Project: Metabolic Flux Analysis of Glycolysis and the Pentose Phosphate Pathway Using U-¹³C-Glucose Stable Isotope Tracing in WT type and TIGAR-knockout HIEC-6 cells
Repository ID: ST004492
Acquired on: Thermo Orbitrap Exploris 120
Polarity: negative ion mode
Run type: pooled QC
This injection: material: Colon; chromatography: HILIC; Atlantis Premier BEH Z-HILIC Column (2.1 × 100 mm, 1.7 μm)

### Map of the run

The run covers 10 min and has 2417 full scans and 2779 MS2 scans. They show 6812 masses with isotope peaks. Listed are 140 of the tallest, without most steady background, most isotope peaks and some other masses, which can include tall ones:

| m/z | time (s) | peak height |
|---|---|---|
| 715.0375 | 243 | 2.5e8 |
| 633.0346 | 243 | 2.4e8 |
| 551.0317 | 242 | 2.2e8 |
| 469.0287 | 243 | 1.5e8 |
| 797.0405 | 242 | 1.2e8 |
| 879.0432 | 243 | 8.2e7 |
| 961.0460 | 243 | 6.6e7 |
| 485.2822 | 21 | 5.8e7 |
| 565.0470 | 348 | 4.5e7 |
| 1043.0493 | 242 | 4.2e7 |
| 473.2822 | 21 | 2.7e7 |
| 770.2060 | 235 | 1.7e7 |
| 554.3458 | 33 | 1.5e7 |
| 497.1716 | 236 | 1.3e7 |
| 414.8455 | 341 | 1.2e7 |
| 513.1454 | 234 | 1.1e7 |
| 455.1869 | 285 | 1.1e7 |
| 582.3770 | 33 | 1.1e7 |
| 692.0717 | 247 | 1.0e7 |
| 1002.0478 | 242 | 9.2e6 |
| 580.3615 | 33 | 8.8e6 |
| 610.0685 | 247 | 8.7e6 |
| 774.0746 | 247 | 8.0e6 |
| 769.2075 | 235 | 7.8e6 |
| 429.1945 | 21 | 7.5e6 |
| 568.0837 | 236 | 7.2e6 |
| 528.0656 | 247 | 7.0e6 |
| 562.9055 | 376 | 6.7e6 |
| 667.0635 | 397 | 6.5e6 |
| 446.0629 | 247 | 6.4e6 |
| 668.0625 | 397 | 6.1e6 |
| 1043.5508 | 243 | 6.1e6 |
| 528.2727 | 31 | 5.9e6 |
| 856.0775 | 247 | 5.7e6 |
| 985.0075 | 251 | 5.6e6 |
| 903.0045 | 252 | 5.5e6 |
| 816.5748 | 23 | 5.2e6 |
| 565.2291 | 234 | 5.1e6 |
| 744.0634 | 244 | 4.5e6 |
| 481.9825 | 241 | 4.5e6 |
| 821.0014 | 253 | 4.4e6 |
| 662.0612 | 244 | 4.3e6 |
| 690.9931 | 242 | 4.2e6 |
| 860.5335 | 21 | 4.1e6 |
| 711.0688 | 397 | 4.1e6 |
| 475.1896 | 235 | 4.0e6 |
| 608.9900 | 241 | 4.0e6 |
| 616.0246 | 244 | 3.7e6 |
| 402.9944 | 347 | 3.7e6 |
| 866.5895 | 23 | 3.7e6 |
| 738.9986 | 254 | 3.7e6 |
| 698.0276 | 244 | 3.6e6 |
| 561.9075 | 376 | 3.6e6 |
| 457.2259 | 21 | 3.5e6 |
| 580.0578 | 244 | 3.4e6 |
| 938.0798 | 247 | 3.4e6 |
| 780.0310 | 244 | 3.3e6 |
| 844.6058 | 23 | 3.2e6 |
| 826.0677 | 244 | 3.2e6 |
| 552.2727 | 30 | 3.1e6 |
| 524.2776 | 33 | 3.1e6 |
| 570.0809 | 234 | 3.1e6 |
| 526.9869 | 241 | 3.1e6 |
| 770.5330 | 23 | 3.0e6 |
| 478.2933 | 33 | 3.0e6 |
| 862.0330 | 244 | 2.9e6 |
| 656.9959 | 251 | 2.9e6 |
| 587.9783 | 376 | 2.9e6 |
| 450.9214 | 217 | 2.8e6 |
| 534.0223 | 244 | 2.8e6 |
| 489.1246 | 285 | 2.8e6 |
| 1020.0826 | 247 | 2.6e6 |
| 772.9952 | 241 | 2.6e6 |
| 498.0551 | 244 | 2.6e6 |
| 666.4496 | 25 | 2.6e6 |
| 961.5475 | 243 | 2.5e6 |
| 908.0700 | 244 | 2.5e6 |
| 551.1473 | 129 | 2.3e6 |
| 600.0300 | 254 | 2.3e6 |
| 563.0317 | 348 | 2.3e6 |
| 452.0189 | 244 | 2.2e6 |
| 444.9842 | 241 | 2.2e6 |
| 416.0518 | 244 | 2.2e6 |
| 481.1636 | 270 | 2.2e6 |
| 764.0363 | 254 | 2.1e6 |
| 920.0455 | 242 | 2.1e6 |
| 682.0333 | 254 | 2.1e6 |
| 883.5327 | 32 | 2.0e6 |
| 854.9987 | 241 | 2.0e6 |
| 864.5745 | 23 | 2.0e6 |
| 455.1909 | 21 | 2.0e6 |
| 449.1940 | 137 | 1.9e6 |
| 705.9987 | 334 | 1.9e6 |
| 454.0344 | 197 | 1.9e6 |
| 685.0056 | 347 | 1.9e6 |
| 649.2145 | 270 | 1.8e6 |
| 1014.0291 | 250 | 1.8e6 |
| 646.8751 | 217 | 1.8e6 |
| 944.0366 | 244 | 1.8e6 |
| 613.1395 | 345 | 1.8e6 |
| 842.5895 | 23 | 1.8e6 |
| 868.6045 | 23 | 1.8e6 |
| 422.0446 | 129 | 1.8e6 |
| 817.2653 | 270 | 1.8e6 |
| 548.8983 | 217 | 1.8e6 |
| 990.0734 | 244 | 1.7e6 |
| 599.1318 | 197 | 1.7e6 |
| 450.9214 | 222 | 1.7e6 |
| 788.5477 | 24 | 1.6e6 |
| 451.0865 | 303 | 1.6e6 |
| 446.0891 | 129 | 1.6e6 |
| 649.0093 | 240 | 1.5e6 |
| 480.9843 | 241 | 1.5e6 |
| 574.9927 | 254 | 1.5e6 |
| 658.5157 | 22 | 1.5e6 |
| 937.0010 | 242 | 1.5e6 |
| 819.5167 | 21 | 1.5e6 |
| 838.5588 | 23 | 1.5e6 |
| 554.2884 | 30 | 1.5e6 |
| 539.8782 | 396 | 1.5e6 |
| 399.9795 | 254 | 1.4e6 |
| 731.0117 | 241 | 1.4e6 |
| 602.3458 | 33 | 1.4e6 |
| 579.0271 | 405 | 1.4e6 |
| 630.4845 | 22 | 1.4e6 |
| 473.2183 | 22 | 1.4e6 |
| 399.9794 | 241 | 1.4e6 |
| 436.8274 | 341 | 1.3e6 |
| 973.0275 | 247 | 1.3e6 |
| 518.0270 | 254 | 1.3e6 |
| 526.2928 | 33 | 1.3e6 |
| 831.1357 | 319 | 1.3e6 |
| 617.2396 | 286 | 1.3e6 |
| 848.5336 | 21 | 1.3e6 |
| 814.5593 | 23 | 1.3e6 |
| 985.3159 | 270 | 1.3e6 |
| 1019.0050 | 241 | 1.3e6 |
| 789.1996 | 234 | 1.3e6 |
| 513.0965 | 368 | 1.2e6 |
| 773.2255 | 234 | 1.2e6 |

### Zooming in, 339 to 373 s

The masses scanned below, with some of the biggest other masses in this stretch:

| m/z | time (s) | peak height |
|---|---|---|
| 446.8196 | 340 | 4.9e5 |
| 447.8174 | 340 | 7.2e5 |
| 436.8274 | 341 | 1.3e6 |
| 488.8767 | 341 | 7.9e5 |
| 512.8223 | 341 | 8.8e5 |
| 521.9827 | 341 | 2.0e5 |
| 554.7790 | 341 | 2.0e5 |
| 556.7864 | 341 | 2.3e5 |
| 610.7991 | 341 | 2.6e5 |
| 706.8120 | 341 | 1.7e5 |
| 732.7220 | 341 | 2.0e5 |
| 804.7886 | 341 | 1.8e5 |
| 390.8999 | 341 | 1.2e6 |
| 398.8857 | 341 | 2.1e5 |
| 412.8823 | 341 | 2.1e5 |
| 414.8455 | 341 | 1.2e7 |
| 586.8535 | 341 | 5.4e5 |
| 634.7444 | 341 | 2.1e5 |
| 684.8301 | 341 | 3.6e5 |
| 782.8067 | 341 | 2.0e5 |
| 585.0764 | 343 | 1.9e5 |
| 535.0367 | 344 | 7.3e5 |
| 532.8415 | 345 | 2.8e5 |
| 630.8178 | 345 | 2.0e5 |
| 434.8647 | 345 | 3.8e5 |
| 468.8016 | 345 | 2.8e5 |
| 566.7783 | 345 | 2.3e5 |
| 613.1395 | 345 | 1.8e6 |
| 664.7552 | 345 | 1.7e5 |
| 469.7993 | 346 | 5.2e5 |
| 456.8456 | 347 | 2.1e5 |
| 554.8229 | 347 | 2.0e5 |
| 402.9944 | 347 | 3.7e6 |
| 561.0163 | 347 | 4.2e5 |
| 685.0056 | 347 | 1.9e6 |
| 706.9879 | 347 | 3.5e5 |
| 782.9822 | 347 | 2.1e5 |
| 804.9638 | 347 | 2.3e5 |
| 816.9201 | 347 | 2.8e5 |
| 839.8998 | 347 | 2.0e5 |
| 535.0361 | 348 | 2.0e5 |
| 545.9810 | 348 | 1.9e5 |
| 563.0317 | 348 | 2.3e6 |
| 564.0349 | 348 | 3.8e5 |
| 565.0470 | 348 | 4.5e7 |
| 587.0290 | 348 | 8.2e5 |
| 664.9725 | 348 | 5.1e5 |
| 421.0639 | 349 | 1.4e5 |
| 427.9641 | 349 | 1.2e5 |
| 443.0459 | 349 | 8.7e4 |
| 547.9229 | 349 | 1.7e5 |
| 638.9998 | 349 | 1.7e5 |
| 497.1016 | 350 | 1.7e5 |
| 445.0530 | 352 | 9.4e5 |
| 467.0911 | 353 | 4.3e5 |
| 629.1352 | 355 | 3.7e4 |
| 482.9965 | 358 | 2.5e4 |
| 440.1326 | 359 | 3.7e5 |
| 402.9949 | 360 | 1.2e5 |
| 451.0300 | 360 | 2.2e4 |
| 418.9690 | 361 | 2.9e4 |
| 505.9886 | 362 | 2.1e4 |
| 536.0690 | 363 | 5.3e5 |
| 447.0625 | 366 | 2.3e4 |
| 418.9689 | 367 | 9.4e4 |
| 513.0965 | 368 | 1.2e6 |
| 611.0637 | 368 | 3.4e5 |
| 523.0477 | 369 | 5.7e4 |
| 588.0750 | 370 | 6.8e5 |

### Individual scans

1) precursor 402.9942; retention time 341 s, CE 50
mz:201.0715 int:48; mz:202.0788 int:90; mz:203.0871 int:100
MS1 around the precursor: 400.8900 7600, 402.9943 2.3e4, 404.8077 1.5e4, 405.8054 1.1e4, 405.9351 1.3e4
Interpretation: Composition C9H13N2O12P2-; not identified further. Much of the strong signal is not assigned to this ion.

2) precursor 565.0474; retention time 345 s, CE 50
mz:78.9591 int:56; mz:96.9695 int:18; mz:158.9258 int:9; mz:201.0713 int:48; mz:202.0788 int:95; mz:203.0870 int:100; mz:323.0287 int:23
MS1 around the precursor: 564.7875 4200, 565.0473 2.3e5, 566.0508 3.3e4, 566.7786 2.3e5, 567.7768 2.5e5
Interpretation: Likely formula C15H24N2O17P2 ([M-H]-, ion C15H23N2O17P2-).
Annotated peaks: 78.9591 = O3P-; 96.9695 = H2O4P-; 323.0287 = C9H12N2O9P-

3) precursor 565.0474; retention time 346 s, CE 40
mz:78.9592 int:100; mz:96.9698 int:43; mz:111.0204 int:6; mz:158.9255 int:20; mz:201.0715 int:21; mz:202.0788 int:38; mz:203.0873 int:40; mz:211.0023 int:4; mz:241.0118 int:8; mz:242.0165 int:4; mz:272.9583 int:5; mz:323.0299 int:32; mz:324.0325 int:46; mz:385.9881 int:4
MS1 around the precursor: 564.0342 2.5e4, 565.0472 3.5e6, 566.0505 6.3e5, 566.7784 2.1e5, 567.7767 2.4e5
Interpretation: C15H24N2O17P2, [M-H]-: Uridine diphosphate glucose or an isomer (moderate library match). O=c1ccn(C2OC(COP(=O)(O)OP(=O)(O)OC3OC(CO)C(O)C(O)C3O)C(O)C2O)c(=O)[nH]1.
Annotated peaks: 78.9592 = O3P-; 96.9698 = H2O4P-; 111.0204 = C4H3N2O2-; 211.0023 = C5H8O7P-; 241.0118 = C6H10O8P-; 242.0165 = C5H8NO10-; 323.0299 = C7H17O10P2-; 324.0325 = C14H14O5P2-•

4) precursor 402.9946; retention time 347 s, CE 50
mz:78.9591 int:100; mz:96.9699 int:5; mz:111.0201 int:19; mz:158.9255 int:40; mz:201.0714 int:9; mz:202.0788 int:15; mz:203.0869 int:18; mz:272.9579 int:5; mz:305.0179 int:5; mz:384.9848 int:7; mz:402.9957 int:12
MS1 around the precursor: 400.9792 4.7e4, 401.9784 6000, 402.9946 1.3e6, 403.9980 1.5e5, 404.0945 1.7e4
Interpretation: C9H14N2O12P2, seen as [M-H]-. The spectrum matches Uridine 5'-diphosphate, O=c1ccn(C2OC(COP(=O)(O)OP(=O)(O)O)C(O)C2O)c(=O)[nH]1 (MSI level 2).
Annotated peaks: 78.9591 = O3P- metaphosphate; 96.9699 = H2O4P- dihydrogen phosphate; 111.0201 = C4H3N2O2- (piece *n1ccc(=O)[nH]c1=O); 272.9579 = C5H7O9P2-; 305.0179 = C9H10N2O8P- (piece *P(=O)(O)OCC1OC(n2ccc(=O)[nH]c2=O)C(O)C1O); 384.9848 = C9H11N2O11P2-; 402.9957 = C9H13N2O12P2- (precursor)

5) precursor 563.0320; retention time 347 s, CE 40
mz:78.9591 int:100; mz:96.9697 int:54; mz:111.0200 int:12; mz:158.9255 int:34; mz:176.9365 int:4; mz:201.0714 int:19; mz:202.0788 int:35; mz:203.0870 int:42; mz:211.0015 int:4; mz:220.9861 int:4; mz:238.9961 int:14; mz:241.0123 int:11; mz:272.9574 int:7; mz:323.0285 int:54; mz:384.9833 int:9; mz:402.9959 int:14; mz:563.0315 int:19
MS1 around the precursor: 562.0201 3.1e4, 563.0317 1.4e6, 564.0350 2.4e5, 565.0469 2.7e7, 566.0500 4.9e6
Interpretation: [M-H]- of C15H22N2O17P2; best candidate, uncertain: O=C1C(O)C(CO)OC(OP(=O)(O)OP(=O)(O)OCC2OC(n3ccc(=O)[nH]c3=O)C(O)C2O)C1O.
Possible structures for C15H22N2O17P2 [M-H]- (probability): O=C1C(O)C(CO)OC(OP(=O)(O)OP(=O)(O)OCC2OC(n3ccc(=O)[nH]c3=O)C(O)C2O)C1O (0.64); not listed (0.36)
Annotated peaks: 78.9591 = O3P-; 96.9697 = H2O4P-; 111.0200 = C4H3N2O2-; 211.0015 = C5H8O7P-; 220.9861 = C6H6O7P-; 238.9961 = C6H8O8P-; 241.0123 = C6H10O8P-; 272.9574 = C5H7O9P2-; 323.0285 = C9H12N2O9P-; 402.9959 = C9H13N2O12P2-; 563.0315 = C15H21N2O17P2- (precursor)

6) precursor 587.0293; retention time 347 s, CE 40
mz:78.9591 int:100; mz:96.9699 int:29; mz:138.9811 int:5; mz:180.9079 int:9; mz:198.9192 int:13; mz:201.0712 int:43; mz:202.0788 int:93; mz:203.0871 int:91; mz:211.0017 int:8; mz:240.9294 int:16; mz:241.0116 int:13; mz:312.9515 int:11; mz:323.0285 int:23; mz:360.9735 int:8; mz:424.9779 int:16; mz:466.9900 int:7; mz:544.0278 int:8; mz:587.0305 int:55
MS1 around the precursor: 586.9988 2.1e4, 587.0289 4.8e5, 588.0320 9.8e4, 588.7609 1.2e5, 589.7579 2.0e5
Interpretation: Comes out with scan 3, and the two masses fit one molecule, C15H24N2O17P2, as [M-H]- there and [M+Na-2H]- here. [M+Na-2H]- of C15H24N2O17P2; a weak lead is Uridine diphosphate glucose, O=c1nc(O)ccn1C1OC(COP(=O)(O)OP(=O)(O)OC2OC(CO)C(O)C(O)C2O)C(O)C1O or something close to it. Another ion of the same compound would help confirm this.
Annotated peaks: 78.9591 = O3P-; 96.9699 = H2O4P-; 138.9811 = C2H4O5P-; 240.9294 = C2H4NaO8P2-; 424.9779 = C9H12N2NaO12P2-; 466.9900 = C13H13N2O13P2-; 587.0305 = C15H22N2NaO17P2- (precursor)

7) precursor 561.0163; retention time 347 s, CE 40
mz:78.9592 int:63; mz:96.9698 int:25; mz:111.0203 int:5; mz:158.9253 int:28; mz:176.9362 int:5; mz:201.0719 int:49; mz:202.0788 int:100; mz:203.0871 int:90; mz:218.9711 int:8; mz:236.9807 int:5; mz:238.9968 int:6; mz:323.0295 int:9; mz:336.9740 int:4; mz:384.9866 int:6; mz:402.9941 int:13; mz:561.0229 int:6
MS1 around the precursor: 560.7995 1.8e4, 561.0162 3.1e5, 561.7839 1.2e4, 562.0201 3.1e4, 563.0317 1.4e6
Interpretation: Likely formula C15H20N2O17P2 ([M-H]-, ion C15H19N2O17P2-).
Possible structures for C15H20N2O17P2 [M-H]- (probability): O=C(O)C1=CC(O)C(O)C(OP(=O)(O)OP(=O)(O)OCC2OC(n3ccc(=O)[nH]c3=O)C(O)C2O)O1 (0.46); not listed (0.54)
Annotated peaks: 78.9592 = O3P-; 96.9698 = H2O4P-; 111.0203 = C4H3N2O2-; 218.9711 = C6H4O7P-; 236.9807 = C6H6O8P-; 238.9968 = C6H8O8P-; 336.9740 = C6H11O12P2-; 402.9941 = C9H13N2O12P2-; 561.0229 = C15H19N2O17P2- (precursor)

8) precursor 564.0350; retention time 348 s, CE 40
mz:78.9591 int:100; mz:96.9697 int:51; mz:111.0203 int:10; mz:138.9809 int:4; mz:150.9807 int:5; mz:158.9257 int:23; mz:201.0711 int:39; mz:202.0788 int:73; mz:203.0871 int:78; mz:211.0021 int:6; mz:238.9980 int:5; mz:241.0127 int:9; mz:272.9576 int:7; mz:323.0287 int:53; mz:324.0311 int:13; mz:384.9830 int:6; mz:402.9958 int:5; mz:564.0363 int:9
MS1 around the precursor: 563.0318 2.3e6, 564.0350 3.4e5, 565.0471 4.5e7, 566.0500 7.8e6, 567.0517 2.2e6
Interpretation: [M-H]- of C15H22N2O17P2; best candidate, uncertain: O=C1C(O)C(CO)OC(OP(=O)(O)OP(=O)(O)OCC2OC(n3ccc(=O)[nH]c3=O)C(O)C2O)C1O. Likely class: Pyrimidine nucleotides. The selected precursor is its M+1 isotope peak.

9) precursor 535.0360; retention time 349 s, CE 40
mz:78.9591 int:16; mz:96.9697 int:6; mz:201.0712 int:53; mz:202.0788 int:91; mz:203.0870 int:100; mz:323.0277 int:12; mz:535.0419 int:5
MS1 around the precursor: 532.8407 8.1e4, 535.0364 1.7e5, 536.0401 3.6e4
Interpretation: Likely formula C14H22N2O16P2 ([M-H]-, ion C14H21N2O16P2-).
Possible structures for C14H22N2O16P2 [M-H]- (probability): UDP-xylose, O=c1nc(O)ccn1C1OC(COP(=O)(O)OP(=O)(O)OC2OCC(O)C(O)C2O)C(O)C1O (0.29); O=c1ccn(C2OC(COP(=O)(O)OP(=O)(O)OC3OC(CO)C(O)C3O)C(O)C2O)c(=O)[nH]1 (0.22); Uridine 5'-(alpha-apio-furanosyl pyrophosphate), O=c1ccn(C2OC(COP(=O)(O)OP(=O)(O)OC3OCC(O)(CO)C3O)C(O)C2O)c(=O)[nH]1 (0.06); O=c1ccn(C2OC(COP(=O)(O)OP(=O)(O)OCC3OC(O)C(O)C3O)C(O)C2O)c(=O)[nH]1 (0.05); not listed (0.38)
Annotated peaks: 78.9591 = O3P-; 96.9697 = H2O4P-; 323.0277 = C13H9NO9-•; 535.0419 = C14H21N2O16P2- (precursor)

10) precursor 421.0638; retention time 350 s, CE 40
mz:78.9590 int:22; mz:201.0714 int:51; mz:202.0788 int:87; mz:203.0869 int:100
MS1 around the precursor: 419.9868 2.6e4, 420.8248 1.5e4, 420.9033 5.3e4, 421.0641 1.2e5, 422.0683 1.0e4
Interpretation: Tentative composition C8H19N6O10P2-. Another ion of the same compound would help confirm this.

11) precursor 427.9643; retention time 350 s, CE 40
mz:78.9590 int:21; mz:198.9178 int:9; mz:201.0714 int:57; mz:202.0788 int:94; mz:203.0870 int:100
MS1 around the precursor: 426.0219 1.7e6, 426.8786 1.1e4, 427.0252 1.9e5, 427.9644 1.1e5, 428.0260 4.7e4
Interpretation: No confident formula. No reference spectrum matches.

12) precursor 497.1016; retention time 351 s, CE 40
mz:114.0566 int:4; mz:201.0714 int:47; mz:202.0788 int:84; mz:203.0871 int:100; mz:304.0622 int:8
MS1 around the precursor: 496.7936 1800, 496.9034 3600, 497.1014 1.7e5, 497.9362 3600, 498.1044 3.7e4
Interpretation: Formula candidates: C24H21N2O8S-, score 0.22; C16H25N4O10S2-, score 0.15. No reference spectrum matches.

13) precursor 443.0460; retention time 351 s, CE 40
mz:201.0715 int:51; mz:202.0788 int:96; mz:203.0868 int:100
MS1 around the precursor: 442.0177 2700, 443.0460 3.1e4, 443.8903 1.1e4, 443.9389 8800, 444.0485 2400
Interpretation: Likely copper adduct ion: CuC12H23NO11Na-.

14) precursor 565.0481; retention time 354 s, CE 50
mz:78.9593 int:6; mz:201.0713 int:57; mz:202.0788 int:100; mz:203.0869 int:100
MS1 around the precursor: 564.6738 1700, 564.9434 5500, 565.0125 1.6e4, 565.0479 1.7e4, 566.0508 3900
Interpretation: Likely formula C15H24N2O17P2 ([M-H]-, ion C15H23N2O17P2-). The spectrum may be mixed.
Annotated peaks: 78.9593 = O3P-

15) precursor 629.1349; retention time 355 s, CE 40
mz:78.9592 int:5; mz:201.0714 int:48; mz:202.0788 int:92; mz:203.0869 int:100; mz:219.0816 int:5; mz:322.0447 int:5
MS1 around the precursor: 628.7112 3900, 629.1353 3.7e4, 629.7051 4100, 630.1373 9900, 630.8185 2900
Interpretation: Likely formula C20H31N4O17P ([M-H]-, ion C20H30N4O17P-).
Possible structures for C20H31N4O17P [M-H]- (probability): CMP-N-glycoloyl-beta-neuraminic acid, Nc1ccn(C2OC(COP(=O)(O)OC3(C(=O)O)CC(O)C(NC(=O)CO)C(C(O)C(O)CO)O3)C(O)C2O)c(=O)n1 (0.39); Nc1ccn(C2OC(COP(=O)(O)O)C(OC(=O)C3(O)CC(O)C(NC(=O)CO)C(C(O)C(O)CO)O3)C2O)c(=O)n1 (0.05); Nc1ccn(C2OC(COP(=O)(O)OCC(O)C(O)C3OC(O)(C(=O)O)CC(O)C3NC(=O)CO)C(O)C2O)c(=O)n1 (0.04); not listed (0.52)
Annotated peaks: 78.9592 = O3P-; 322.0447 = C9H13N3O8P-

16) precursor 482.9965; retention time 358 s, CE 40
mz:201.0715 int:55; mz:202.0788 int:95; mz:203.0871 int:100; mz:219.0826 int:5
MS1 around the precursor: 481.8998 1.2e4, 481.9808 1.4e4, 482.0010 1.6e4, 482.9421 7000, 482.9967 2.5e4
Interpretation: Formula candidates: C18H12O14P-, score 0.78. Top candidate: [M-H]- of C18H13O14P. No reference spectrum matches.

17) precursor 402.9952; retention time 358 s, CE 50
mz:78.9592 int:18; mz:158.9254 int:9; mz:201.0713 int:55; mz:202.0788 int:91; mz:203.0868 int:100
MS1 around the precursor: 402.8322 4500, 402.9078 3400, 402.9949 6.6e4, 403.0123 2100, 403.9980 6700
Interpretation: Composition C9H13N2O12P2-; not identified further. Much of the strong signal is not assigned to this ion.

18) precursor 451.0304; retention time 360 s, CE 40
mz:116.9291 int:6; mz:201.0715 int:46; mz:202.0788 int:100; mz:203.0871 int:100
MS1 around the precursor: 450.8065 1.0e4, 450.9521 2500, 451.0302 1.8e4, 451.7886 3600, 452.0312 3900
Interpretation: Formula candidates: C14H17N2O11P2-, score 0.08. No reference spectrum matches. The spectrum may be mixed.

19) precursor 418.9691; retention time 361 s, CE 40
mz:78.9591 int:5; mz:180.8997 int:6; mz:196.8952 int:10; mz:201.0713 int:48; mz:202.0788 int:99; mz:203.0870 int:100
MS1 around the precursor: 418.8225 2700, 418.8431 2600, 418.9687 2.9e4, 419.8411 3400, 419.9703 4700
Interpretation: Formula candidates: C19H13BrClO4-, score 0.23. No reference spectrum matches.

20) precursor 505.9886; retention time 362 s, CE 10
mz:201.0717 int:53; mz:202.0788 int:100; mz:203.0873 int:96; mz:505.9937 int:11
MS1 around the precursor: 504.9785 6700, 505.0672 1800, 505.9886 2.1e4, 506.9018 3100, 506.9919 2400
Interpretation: Likely copper adduct ion: CuC13H18N3O12Cl-.

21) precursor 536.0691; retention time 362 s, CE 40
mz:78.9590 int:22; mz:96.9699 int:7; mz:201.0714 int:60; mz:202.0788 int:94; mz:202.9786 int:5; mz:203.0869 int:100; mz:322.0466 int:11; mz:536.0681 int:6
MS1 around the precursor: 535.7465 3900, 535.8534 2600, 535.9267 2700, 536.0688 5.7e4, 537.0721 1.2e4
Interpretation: Formula candidates: C14H24N3O15P2-, score 0.55. Top candidate: [M-H]- of C14H25N3O15P2. Under C14H24N3O15P2-: assigned ions: 322.0466 C7H18NO9P2-, 96.9699 H2O4P-, 78.9590 O3P-. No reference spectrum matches.

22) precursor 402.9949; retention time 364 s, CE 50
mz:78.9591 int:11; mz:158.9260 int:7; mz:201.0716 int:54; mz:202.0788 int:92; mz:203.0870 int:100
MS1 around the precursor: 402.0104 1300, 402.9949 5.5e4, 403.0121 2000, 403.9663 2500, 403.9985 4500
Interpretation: Composition C9H13N2O12P2-; not identified further. Much of the strong signal is not assigned to this ion.

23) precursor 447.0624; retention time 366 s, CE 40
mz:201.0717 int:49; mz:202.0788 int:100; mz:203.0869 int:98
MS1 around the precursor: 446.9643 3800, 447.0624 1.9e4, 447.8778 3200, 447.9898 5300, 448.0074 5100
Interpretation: Formula candidates: C24H16O7P-, score 0.33; C17H21O10P2-, score 0.20. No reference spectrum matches.

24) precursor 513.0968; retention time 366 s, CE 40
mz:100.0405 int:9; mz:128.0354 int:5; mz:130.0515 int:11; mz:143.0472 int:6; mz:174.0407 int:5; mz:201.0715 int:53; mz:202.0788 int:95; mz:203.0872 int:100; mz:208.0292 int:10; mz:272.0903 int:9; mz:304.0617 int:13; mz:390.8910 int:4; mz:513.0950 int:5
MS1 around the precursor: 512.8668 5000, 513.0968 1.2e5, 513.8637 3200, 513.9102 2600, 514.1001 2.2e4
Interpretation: Likely copper adduct ion: CuC18H30N2O9S-.

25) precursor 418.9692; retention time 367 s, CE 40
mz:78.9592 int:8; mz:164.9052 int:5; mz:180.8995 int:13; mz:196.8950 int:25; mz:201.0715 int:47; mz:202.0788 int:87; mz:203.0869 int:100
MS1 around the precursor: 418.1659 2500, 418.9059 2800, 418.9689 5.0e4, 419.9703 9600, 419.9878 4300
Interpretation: Formula candidates: C19H13BrClO4-, score 0.22. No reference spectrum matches.

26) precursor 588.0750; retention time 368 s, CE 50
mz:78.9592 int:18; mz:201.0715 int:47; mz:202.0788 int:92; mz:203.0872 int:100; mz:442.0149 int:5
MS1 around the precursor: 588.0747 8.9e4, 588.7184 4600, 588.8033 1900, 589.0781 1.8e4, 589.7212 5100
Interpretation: Likely formula C16H25N5O15P2 ([M-H]-, ion C16H24N5O15P2-). Likely class: Purine nucleotides.
Annotated peaks: 78.9592 = O3P-

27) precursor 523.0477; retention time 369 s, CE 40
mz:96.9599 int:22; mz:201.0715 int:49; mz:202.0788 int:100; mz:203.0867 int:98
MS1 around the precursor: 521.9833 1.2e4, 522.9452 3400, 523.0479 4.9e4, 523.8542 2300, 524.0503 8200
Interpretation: No confident formula. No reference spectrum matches.

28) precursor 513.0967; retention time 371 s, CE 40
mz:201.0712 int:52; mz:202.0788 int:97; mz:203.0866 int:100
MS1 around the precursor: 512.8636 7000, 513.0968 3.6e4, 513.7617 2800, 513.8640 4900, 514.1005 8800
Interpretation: Likely copper adduct ion: CuC18H30N2O9S-.

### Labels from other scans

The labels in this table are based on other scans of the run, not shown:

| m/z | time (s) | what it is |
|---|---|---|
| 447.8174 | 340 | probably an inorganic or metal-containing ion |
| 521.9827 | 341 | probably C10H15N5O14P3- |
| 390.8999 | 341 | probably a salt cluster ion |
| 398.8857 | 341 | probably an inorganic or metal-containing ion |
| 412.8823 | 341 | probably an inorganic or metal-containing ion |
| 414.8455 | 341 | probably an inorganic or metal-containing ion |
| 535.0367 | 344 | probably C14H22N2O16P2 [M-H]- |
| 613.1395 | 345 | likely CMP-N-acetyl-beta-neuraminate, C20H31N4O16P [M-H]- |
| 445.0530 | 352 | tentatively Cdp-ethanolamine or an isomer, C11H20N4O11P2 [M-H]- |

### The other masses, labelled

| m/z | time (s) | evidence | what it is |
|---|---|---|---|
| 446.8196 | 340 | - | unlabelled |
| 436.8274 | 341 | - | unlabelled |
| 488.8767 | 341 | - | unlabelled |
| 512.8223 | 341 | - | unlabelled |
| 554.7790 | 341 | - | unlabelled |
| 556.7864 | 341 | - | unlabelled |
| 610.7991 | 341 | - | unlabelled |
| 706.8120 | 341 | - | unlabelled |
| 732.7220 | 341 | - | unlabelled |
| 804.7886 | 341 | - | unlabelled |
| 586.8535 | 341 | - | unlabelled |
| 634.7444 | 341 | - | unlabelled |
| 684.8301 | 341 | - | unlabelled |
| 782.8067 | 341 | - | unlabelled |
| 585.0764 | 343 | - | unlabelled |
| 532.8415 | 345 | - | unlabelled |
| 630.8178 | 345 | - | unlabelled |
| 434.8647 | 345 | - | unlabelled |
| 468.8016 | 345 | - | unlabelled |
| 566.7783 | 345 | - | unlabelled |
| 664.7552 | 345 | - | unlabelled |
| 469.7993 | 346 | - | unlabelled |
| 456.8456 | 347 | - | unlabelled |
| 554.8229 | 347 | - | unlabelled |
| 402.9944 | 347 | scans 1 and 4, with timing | putatively Uridine 5'-diphosphate, C9H14N2O12P2 [M-H]-, though it may just be an in-source fragment of the molecule that gives 563.0317 (C15H22N2O17P2) |
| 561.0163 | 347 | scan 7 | probably C15H20N2O17P2 [M-H]- |
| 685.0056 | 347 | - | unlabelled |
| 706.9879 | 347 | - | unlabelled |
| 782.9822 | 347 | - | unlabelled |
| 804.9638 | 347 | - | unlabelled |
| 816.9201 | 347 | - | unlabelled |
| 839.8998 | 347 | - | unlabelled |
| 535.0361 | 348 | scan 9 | probably C14H22N2O16P2 [M-H]- |
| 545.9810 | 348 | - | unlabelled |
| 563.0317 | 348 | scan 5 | tentatively O=C1C(O)C(CO)OC(OP(=O)(O)OP(=O)(O)OCC2OC(n3ccc(=O)[nH]c3=O)C(O)C2O)C1O, C15H22N2O17P2 [M-H]- |
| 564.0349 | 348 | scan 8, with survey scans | probably an isotope peak of 563.0317 |
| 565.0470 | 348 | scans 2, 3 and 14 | tentatively Uridine diphosphate glucose or an isomer, C15H24N2O17P2 [M-H]- |
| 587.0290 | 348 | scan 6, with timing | probably [M+Na-2H]- of the molecule that gives 565.0470 (tentatively Uridine diphosphate glucose or an isomer) |
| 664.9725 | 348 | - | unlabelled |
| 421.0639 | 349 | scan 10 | tentatively C8H19N6O10P2- |
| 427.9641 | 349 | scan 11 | unlabelled |
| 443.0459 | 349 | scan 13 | probably a copper adduct ion |
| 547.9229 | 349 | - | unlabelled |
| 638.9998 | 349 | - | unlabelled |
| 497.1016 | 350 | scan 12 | unlabelled |
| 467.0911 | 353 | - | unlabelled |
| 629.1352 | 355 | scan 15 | probably C20H31N4O17P [M-H]- |
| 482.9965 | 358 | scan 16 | unlabelled |
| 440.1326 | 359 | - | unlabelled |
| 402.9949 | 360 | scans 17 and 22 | probably C9H13N2O12P2- (the spectrum may be mixed) |
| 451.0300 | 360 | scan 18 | unlabelled |
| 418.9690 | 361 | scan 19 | unlabelled |
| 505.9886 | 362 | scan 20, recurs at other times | probably a copper adduct ion (perhaps background, or a peak's tail) |
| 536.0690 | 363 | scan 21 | unlabelled |
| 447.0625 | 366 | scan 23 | unlabelled |
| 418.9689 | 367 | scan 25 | unlabelled |
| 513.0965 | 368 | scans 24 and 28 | probably a copper adduct ion |
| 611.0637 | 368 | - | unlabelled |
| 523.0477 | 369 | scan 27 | unlabelled |
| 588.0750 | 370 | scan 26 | probably C16H25N5O15P2 [M-H]- |

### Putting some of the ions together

- At 348 s, 2 masses probably come from one molecule, tentatively Uridine diphosphate glucose or an isomer (C15H24N2O17P2): 565.0470 [M-H]- and 587.0290 [M+Na-2H]-.